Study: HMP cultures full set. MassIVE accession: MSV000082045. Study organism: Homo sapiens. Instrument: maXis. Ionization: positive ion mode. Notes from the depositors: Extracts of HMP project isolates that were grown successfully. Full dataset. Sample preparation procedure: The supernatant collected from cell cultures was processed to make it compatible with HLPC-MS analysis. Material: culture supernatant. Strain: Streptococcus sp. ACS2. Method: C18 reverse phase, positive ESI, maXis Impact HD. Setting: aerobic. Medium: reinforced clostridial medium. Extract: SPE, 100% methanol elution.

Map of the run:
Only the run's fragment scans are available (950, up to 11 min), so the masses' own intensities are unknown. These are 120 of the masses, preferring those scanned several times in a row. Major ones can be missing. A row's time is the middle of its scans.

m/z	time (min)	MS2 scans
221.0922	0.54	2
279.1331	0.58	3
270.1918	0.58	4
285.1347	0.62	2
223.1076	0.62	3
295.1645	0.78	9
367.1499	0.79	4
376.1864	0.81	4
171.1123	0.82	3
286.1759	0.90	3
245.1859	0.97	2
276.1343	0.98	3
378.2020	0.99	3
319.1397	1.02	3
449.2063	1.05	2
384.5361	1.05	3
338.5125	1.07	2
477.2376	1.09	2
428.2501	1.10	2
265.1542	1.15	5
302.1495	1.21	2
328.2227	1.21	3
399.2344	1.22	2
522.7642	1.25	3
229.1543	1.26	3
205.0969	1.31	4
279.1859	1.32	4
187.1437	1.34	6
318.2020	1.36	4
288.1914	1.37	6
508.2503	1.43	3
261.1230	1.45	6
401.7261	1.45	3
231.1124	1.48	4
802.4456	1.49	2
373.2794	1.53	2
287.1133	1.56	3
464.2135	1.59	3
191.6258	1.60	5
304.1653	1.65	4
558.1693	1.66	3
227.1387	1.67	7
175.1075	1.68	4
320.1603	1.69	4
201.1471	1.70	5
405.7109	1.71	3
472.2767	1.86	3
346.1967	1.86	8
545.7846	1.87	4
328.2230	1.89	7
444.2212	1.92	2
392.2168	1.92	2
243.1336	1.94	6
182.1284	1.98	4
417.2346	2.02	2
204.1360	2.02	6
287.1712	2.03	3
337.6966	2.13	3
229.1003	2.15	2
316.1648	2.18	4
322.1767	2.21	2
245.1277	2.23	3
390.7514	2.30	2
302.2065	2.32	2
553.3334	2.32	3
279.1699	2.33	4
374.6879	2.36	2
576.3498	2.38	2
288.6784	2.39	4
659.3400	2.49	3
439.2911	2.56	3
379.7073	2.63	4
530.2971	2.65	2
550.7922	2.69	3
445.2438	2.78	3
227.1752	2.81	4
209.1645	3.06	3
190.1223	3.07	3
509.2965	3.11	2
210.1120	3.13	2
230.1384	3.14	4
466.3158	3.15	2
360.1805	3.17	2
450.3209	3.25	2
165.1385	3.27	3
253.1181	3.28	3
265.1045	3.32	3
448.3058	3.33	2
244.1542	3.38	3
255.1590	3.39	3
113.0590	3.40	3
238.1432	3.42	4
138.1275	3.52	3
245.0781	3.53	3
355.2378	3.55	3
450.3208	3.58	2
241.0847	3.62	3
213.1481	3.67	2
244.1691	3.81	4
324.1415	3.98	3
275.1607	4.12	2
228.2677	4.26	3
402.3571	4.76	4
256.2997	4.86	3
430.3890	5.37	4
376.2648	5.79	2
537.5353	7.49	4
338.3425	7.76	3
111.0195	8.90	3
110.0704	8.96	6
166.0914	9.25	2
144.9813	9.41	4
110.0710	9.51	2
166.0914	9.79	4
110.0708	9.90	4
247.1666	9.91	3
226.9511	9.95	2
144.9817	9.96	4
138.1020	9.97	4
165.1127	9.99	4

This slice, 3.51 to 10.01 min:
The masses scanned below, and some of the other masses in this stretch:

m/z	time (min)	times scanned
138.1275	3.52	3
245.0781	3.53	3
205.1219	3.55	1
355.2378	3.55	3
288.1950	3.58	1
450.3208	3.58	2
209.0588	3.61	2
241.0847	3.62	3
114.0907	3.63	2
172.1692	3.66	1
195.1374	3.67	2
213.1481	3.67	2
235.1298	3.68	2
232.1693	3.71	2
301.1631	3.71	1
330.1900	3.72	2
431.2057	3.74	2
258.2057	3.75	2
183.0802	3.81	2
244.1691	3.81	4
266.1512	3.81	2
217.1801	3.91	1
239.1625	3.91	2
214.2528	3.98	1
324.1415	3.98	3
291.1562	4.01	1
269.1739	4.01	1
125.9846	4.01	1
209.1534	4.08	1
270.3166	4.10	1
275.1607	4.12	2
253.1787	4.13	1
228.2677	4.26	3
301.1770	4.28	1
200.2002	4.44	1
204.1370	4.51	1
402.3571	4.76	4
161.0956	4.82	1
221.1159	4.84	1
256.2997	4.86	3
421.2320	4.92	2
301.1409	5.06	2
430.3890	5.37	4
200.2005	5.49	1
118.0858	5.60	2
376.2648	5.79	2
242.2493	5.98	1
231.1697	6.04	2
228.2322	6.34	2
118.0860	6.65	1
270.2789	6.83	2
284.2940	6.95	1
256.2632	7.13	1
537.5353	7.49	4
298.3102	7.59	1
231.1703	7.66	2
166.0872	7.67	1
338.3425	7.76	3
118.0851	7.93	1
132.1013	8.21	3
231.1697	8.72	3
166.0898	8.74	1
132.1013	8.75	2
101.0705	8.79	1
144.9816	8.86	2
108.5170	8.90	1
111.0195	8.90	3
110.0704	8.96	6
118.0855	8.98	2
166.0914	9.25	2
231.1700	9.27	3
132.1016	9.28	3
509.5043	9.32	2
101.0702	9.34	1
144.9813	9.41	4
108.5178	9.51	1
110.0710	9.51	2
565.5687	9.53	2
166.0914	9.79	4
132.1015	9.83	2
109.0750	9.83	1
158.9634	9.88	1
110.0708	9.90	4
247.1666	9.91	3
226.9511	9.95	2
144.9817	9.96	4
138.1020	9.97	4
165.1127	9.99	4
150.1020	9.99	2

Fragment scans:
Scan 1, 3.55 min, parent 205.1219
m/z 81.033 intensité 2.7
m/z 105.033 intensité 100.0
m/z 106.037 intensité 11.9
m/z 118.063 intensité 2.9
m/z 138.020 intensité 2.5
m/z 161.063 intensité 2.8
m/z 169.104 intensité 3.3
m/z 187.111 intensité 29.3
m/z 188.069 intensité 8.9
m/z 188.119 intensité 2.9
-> Ion formula probably C13H17O2+. A better scan would help confirm this.
Peak assignments:
  105.033 C7H5O+
  187.111 C13H15O+ (H2O lost)

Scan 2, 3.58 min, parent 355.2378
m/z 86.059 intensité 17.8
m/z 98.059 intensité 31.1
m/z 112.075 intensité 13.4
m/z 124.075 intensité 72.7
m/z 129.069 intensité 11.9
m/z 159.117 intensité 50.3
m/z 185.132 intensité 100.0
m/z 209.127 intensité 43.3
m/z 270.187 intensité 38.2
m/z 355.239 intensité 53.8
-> Ion formula probably C22H31N2O2+.
Peak assignments:
  86.059 C4H8NO+
  98.059 C5H8NO+
  112.075 C6H10NO+
  124.075 C7H10NO+
  129.069 C10H9+
  159.117 C12H15+
  185.132 C14H17+
  209.127 C11H17N2O2+
  355.239 C22H31N2O2+ precursor

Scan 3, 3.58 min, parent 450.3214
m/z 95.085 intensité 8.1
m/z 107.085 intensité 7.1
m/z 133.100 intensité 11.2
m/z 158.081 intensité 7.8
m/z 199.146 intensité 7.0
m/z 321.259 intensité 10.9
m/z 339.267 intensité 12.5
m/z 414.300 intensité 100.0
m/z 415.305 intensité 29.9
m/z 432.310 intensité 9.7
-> C26H43NO5, [M+H]+: Glycoursodeoxycholic acid or an isomer (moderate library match). C1(O)CCC2(C)C(C1)CC(O)C1C2CCC2(C)C(C(C)CCC(=O)NCC(=O)O)CCC12 Alternative with the same formula: glycodeoxycholic acid (CC(CCC(=O)NCC(=O)O)C1CCC2C3CCC4CC(O)CCC4(C)C3CC(O)C12C).
Peak assignments:
  95.085 C7H11+
  107.085 C8H11+
  133.100 C10H13+
  158.081 C7H12NO3+
  199.146 C15H19+
  339.267 C24H35O+
  414.300 C26H40NO3+ (2 H2O lost)
  432.310 C26H42NO4+ (H2O lost)

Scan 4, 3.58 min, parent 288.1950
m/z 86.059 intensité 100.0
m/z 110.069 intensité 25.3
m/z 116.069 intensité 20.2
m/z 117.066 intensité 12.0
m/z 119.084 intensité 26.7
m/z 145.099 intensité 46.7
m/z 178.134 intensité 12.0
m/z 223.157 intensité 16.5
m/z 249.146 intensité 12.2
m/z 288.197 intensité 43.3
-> Ion formula probably C18H26NO2+.
Peak assignments:
  86.059 C4H8NO+
  119.084 C9H11+
  145.099 C11H13+
  178.134 C12H18O+•
  223.157 C13H21NO2+•
  288.197 C18H26NO2+ precursor

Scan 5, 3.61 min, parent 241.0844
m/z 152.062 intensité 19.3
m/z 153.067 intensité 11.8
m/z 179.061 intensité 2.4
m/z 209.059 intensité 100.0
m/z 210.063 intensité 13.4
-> Likely Methyl 2-benzoylbenzoate, COC(=O)c1ccccc1C(=O)c1ccccc1 (C15H12O3, [M+H]+). Class: Benzene and substituted derivatives.
Peak assignments:
  152.062 C12H8+•
  209.059 C14H9O2+ (CH4O lost)
Possible structures for C15H12O3 [M+H]+ (probability):
  Methyl 2-benzoylbenzoate, COC(=O)c1ccccc1C(=O)c1ccccc1 (78%)
  not listed (22%)

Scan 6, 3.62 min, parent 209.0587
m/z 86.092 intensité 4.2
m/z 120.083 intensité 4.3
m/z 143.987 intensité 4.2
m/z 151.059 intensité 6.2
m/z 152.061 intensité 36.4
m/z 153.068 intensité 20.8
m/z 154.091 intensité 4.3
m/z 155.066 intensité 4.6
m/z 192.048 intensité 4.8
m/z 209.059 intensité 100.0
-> Tentatively Phenanthrenequinone, O=C1C(=O)c2ccccc2-c2ccccc21 or a related isomer (C14H8O2, [M+H]+). A better scan would help confirm this.
Peak assignments:
  152.061 C12H8+•
  153.068 C12H9+ (C2O2 lost)
  209.059 C14H9O2+ precursor
Possible structures for C14H8O2 [M+H]+ (probability):
  Phenanthrenequinone, O=C1C(=O)c2ccccc2-c2ccccc21 (35%)
  5-ethenylacenaphthylene-1,2-dione, C=Cc1ccc2c3c(cccc13)C(=O)C2=O (3%)
  O=C1C=Cc2cccc3cccc(c23)C1=O (3%)
  not listed (59%)

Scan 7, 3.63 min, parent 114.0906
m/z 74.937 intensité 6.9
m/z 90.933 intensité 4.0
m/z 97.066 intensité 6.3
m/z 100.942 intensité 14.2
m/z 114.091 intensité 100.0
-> Ion formula probably C6H12NO+. A better scan would help confirm this.

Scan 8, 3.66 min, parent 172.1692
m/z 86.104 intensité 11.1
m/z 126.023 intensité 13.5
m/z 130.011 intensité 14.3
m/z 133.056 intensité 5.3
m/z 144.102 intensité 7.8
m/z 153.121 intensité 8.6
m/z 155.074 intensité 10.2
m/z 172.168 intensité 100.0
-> Ion formula probably C10H22NO+.

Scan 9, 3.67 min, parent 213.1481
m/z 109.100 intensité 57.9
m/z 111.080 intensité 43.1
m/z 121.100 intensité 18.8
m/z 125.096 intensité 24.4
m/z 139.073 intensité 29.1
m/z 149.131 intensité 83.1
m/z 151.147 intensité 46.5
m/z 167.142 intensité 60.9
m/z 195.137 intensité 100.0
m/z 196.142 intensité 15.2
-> Composition C12H21O3+; not identified further.
Peak assignments:
  109.100 C8H13+
  111.080 C7H11O+
  121.100 C9H13+ (C3H8O3 lost)
  125.096 C8H13O+ (C4H8O2 lost)
  139.073 C8H11O2+ (C4H10O lost)
  149.131 C11H17+ (CH2O2 + H2O lost)
  151.147 C11H19+ (CH2O3 lost)
  167.142 C11H19O+ (CH2O2 lost)
  195.137 C12H19O2+ (H2O lost)

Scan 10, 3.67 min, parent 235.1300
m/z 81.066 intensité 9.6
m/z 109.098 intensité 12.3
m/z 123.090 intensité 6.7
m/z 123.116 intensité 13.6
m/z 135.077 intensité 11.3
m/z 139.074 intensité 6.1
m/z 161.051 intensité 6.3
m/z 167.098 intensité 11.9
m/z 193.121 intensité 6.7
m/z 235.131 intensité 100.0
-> Ion formula probably C12H20NaO3+.

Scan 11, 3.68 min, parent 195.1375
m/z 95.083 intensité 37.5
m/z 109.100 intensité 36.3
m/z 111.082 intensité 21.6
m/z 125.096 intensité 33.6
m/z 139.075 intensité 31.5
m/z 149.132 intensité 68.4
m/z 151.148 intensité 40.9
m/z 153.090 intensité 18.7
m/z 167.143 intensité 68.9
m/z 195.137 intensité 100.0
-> Composition C12H19O2+; not identified further.
Peak assignments:
  109.100 C8H13+ (C4H6O2 lost)
  125.096 C8H13O+ (C4H6O lost)
  139.075 C8H11O2+ (C4H8 lost)
  149.132 C11H17+ (CH2O2 lost)
  151.148 C11H19+ (CO2 lost)
  153.090 C9H13O2+ (C3H6 lost)
  167.143 C11H19O+ (CO lost)
  195.137 C12H19O2+ precursor

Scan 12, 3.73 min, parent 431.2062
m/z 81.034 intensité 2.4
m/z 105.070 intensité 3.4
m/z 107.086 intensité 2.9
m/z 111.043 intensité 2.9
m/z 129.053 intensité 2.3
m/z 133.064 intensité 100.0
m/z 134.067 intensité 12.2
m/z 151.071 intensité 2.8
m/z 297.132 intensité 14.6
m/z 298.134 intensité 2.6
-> Likely formula C24H30O7 ([M+H]+, ion C24H31O7+). Class: Benzene and substituted derivatives.
Peak assignments:
  133.064 C9H9O+
  297.132 C15H21O6+

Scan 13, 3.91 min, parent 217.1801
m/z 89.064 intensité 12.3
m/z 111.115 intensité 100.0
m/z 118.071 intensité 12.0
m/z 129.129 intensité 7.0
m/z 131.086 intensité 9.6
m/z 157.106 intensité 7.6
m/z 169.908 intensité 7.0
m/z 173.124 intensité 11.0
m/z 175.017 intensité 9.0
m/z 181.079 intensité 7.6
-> Ion formula probably C12H25O3+.
Peak assignments:
  111.115 C8H15+
Possible structures for C12H24O3 [M+H]+ (probability):
  CC(C)C(=O)OCC(C)(C)C(O)C(C)C (13%)
  5-ethyl-2-(2-methoxyethyl)-4-propyl-1,3-dioxane, CCCC1OC(CCOC)OCC1CC (3%)
  not listed (84%)

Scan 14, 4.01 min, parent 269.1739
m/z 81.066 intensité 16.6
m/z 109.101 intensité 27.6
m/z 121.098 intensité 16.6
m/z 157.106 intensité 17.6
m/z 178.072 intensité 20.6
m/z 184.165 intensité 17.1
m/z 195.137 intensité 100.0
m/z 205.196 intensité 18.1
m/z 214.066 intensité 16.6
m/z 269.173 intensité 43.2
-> Likely formula C15H24O4 ([M+H]+, ion C15H25O4+). Much of the strong signal is not assigned to this ion.

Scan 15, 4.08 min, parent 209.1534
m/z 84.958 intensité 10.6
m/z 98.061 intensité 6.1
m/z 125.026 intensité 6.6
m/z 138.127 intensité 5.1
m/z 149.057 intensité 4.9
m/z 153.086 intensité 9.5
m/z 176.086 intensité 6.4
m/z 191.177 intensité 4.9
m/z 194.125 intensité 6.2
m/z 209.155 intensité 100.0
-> Fragments with one fitting formula: 138.127 C9H16N+.

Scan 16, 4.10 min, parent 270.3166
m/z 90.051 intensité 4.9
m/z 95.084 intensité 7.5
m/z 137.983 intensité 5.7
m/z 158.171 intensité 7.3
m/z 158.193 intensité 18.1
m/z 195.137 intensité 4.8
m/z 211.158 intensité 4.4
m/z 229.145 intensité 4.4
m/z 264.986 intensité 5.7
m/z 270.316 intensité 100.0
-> Composition C18H40N+; not identified further. A better scan would help confirm this.

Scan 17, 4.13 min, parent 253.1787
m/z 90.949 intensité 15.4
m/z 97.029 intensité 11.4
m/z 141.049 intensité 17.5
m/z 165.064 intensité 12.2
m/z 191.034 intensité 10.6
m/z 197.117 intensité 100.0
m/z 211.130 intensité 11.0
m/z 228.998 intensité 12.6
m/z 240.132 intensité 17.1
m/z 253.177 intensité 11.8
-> Ion formula probably C15H25O3+.
Peak assignments:
  97.029 C5H5O2+
  197.117 C11H17O3+ (C4H8 lost)
  211.130 C12H19O3+ (C3H6 lost)
  253.177 C15H25O3+ precursor

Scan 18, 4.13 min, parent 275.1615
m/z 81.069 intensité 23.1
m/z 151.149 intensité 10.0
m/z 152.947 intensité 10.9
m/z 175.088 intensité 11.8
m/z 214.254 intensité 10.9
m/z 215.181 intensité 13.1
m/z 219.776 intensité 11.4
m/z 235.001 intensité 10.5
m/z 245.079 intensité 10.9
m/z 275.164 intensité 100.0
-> Fragments with one fitting formula: 81.069 C6H9+.

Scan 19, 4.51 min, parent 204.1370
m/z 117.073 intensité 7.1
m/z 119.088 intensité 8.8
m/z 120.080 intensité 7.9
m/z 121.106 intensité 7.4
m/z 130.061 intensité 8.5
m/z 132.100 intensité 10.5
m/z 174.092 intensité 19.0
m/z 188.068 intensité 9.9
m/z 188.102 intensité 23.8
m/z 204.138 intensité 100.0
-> No confident match or formula.

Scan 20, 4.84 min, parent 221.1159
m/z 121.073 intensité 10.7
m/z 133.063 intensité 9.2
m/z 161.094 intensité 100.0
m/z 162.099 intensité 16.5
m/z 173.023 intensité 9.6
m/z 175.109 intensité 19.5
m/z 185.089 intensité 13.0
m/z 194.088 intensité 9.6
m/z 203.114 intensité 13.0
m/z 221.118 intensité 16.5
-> Ion formula probably C13H17O3+. Another ion of the same compound would help confirm this. Much of the strong signal is not assigned to this ion.

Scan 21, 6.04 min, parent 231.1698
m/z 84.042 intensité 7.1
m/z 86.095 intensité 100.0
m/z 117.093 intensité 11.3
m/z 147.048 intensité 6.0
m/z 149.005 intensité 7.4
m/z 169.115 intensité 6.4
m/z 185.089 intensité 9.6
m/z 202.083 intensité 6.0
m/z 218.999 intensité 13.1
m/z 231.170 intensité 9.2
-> Ion formula probably C11H23N2O3+. Class: Carboxylic acids and derivatives.
Peak assignments:
  86.095 C5H12N+
  231.170 C11H23N2O3+ precursor

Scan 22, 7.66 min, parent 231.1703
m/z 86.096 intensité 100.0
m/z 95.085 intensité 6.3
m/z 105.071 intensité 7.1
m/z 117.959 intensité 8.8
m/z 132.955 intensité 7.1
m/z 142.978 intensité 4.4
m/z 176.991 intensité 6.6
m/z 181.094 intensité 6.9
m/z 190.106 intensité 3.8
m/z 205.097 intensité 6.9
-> Ion formula probably C11H23N2O3+. Class: Carboxylic acids and derivatives.
Peak assignments:
  86.096 C5H12N+
  95.085 C7H11+

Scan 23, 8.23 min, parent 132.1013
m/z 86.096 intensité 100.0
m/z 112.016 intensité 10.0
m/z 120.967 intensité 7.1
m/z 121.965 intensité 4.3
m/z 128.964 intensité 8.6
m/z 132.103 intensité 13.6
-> Likely formula C6H13NO2 ([M+H]+, ion C6H14NO2+).
Peak assignments:
  86.096 C5H12N+ (CH2O2 lost)

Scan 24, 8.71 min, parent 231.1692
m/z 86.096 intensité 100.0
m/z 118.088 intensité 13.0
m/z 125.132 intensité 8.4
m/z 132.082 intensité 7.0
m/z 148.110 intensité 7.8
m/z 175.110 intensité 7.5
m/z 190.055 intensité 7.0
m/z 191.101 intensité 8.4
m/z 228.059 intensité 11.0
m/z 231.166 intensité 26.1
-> Likely formula C11H22N2O3 ([M+H]+, ion C11H23N2O3+). Class: Carboxylic acids and derivatives.
Peak assignments:
  86.096 C5H12N+
  125.132 C9H17+
  148.110 C10H14N+
  231.166 C11H23N2O3+ precursor
Possible structures for C11H22N2O3 [M+H]+ (probability):
  Leucylvaline, CC(C)CC(N)C(=O)NC(C(=O)O)C(C)C (13%)
  not listed (87%)

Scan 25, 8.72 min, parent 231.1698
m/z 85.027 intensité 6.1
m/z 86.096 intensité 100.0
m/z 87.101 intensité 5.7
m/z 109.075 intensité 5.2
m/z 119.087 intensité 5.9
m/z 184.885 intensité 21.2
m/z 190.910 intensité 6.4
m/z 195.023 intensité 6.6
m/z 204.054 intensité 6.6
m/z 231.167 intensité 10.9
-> Likely formula C11H22N2O3 ([M+H]+, ion C11H23N2O3+). Class: Carboxylic acids and derivatives.
Peak assignments:
  85.027 C4H5O2+
  86.096 C5H12N+
  109.075 C6H9N2+
  231.167 C11H23N2O3+ precursor

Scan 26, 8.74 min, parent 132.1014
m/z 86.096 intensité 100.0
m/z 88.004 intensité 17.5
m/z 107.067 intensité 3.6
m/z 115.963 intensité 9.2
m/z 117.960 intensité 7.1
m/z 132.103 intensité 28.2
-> Likely formula C6H13NO2 ([M+H]+, ion C6H14NO2+). Class: Carboxylic acids and derivatives.
Peak assignments:
  86.096 C5H12N+ (CH2O2 lost)
  132.103 C6H14NO2+ precursor
Possible structures for C6H13NO2 [M+H]+ (probability):
  Isoleucine, CCC(C)C(N)C(=O)O (11%)
  Leucine, CC(C)CC(N)C(=O)O (5%)
  not listed (84%)

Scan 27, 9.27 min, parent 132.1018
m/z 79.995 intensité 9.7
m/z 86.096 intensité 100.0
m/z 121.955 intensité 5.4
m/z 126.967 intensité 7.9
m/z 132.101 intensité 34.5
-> Likely formula C6H13NO2 ([M+H]+, ion C6H14NO2+). Class: Carboxylic acids and derivatives.
Peak assignments:
  86.096 C5H12N+ (CH2O2 lost)
  132.101 C6H14NO2+ precursor

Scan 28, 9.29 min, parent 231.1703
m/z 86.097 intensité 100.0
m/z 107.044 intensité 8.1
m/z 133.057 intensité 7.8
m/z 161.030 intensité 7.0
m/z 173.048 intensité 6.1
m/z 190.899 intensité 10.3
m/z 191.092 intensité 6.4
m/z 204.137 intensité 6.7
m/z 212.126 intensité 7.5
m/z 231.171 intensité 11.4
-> Likely formula C11H22N2O3 ([M+H]+, ion C11H23N2O3+). Class: Carboxylic acids and derivatives.
Peak assignments:
  86.097 C5H12N+
  107.044 C2H7N2O3+
  231.171 C11H23N2O3+ precursor

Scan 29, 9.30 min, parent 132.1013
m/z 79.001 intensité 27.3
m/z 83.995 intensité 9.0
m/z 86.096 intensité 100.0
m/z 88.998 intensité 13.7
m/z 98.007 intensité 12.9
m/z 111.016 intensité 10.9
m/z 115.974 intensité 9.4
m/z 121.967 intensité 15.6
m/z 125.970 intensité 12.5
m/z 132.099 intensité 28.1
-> Likely formula C6H13NO2 ([M+H]+, ion C6H14NO2+). Class: Carboxylic acids and derivatives.
Peak assignments:
  86.096 C5H12N+ (CH2O2 lost)
Possible structures for C6H13NO2 [M+H]+ (probability):
  Leucine, CC(C)CC(N)C(=O)O (10%)
  Isoleucine, CCC(C)C(N)C(=O)O (4%)
  not listed (86%)

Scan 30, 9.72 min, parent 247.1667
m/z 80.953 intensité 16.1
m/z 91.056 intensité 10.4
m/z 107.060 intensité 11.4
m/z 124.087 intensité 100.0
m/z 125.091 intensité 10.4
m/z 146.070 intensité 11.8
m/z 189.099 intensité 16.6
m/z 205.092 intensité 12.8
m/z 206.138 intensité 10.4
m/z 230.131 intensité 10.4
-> Composition C12H19N6+; not identified further.
Peak assignments:
  107.060 C6H7N2+
  124.087 C6H10N3+
  146.070 C8H8N3+
  189.099 C9H11N5+•
  206.138 C10H16N5+ (C2H3N lost)

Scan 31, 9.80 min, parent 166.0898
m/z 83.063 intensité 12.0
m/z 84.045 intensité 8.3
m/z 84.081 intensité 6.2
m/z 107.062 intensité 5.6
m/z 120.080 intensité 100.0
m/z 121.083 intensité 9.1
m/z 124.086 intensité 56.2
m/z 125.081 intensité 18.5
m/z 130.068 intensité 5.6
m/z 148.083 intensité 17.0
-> Not annotated.

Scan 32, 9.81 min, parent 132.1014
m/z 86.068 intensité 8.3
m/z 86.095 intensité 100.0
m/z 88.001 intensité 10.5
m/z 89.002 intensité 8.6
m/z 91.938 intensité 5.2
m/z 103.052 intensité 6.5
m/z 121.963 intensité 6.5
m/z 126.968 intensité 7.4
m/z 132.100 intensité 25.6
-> Likely formula C6H13NO2 ([M+H]+, ion C6H14NO2+). Class: Carboxylic acids and derivatives.
Peak assignments:
  86.095 C5H12N+ (CH2O2 lost)
  132.100 C6H14NO2+ precursor
Possible structures for C6H13NO2 [M+H]+ (probability):
  Leucine, CC(C)CC(N)C(=O)O (7%)
  Isoleucine, CCC(C)C(N)C(=O)O (6%)
  Norleucine, CCCCC(N)C(=O)O (4%)
  not listed (83%)

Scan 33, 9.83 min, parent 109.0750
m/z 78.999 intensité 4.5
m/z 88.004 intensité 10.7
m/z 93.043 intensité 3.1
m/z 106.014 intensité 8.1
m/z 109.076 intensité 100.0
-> Ion formula probably C6H9N2+. A better scan would help confirm this.

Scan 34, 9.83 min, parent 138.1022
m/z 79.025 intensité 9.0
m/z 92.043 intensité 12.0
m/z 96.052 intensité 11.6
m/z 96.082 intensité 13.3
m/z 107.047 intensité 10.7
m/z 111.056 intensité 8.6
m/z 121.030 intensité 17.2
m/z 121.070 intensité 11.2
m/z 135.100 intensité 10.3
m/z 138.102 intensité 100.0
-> Ion formula probably C7H12N3+.

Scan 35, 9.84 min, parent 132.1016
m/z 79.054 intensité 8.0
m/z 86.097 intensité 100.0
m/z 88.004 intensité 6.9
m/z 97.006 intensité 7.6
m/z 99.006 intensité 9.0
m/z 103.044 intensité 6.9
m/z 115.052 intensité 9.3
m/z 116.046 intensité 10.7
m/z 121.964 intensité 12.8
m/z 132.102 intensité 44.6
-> Composition C6H14NO2+; not identified further. A better scan would help confirm this.

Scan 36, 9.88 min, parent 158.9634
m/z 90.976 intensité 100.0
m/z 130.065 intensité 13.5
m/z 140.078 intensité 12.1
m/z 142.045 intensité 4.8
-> Likely salt cluster ion. A better scan would help confirm this.

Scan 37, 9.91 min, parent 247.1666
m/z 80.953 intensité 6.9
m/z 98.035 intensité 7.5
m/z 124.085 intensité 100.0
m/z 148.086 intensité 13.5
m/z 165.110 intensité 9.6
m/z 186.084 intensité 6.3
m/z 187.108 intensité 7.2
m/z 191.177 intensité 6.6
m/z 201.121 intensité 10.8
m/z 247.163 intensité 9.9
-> Ion formula probably C12H19N6+. A better scan would help confirm this.
Peak assignments:
  124.085 C6H10N3+
  148.086 C8H10N3+ (C4H9N3 lost)
  247.163 C12H19N6+ precursor

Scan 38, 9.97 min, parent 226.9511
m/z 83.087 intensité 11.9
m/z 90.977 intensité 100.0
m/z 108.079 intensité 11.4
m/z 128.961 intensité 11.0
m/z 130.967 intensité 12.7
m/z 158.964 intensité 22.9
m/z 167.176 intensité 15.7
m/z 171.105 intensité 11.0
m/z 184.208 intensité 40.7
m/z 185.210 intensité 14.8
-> Likely salt cluster ion. A better scan would help confirm this.

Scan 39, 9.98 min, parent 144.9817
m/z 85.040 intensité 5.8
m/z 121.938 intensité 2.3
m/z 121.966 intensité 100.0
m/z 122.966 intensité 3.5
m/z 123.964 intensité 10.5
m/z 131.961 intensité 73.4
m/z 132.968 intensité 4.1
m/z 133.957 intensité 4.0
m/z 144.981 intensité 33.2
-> Likely inorganic or metal-containing ion.

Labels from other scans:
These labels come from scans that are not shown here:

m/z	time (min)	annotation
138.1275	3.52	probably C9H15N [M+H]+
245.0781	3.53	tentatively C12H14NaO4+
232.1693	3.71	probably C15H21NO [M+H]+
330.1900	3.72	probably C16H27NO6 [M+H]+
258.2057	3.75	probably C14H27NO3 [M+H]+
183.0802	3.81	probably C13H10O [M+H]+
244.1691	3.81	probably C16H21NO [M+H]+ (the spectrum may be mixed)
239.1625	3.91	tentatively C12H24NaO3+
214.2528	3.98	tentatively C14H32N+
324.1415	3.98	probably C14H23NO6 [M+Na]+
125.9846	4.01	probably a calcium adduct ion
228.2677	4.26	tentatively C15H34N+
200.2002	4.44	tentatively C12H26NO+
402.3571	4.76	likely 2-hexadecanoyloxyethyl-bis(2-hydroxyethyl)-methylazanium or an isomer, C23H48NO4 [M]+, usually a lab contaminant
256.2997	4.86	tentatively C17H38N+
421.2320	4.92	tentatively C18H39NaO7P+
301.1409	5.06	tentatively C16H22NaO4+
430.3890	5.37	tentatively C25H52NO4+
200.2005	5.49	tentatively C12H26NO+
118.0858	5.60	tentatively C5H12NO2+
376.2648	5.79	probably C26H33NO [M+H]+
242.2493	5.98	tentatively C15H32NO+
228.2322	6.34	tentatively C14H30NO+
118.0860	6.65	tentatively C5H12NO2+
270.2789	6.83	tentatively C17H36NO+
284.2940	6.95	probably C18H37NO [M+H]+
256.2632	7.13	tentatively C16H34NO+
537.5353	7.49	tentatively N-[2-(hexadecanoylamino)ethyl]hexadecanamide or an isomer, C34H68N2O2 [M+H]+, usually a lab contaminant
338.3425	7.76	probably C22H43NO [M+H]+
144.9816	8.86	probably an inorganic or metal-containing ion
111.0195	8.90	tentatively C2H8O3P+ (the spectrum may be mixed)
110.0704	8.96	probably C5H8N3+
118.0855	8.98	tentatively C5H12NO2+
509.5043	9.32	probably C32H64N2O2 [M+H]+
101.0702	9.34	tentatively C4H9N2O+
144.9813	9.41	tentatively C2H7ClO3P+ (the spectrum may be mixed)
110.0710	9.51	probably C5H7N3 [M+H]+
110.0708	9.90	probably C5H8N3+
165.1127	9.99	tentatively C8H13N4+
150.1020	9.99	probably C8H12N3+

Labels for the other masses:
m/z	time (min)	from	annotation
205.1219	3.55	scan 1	tentatively C13H17O2+
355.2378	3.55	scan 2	tentatively C22H31N2O2+
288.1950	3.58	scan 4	tentatively C18H26NO2+
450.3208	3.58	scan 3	tentatively Glycoursodeoxycholic acid or an isomer, C26H43NO5 [M+H]+
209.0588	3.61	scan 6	tentatively Phenanthrenequinone or an isomer, C14H8O2 [M+H]+
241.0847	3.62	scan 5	likely Methyl 2-benzoylbenzoate, C15H12O3 [M+H]+, usually a lab contaminant
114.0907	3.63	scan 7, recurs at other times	tentatively C6H12NO+ (perhaps background, or a peak's tail)
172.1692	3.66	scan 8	tentatively C10H22NO+
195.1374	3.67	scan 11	C12H19O2+
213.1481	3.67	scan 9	C12H21O3+
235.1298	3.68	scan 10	tentatively C12H20NaO3+
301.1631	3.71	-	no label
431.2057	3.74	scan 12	probably C24H30O7 [M+H]+
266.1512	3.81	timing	probably [M+Na]+ of the molecule that gives 244.1691 (C16H21NO)
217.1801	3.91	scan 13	tentatively C12H25O3+
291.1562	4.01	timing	probably [M+Na]+ of the molecule that gives 269.1739 (C15H24O4)
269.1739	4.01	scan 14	probably C15H24O4 [M+H]+ (the spectrum may be mixed)
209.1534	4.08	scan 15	no label
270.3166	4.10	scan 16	probably C18H40N+
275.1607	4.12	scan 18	no label
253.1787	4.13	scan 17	tentatively C15H25O3+
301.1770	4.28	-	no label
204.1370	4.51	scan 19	no label
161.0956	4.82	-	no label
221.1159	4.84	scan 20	tentatively C13H17O3+ (the spectrum may be mixed)
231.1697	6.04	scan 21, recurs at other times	tentatively C11H23N2O3+ (perhaps background, or a peak's tail)
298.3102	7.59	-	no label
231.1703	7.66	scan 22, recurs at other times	tentatively C11H23N2O3+ (perhaps background, or a peak's tail)
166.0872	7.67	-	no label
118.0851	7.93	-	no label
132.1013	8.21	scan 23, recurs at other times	probably C6H13NO2 [M+H]+ (perhaps background, or a peak's tail)
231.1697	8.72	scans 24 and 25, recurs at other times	probably C11H22N2O3 [M+H]+ (perhaps background, or a peak's tail)
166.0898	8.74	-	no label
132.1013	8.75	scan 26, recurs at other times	probably C6H13NO2 [M+H]+ (perhaps background, or a peak's tail)
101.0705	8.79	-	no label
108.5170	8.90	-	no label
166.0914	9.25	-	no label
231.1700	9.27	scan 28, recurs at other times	probably C11H22N2O3 [M+H]+ (perhaps background, or a peak's tail)
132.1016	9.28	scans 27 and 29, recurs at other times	probably C6H13NO2 [M+H]+ (perhaps background, or a peak's tail)
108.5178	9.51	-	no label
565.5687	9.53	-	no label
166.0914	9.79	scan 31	no label
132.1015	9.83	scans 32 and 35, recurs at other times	probably C6H13NO2 [M+H]+ (perhaps background, or a peak's tail)
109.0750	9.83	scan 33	tentatively C6H9N2+
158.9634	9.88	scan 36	probably a salt cluster ion
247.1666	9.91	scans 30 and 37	C12H19N6+
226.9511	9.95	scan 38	probably a salt cluster ion
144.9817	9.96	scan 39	probably an inorganic or metal-containing ion
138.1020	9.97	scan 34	tentatively C7H12N3+

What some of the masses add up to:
- At 3.81 min, 2 masses probably come from one molecule, C16H21NO: 244.1691 [M+H]+ and 266.1512 [M+Na]+.
- At 4.01 min, 2 masses probably come from one molecule, C15H24O4: 269.1739 [M+H]+ and 291.1562 [M+Na]+.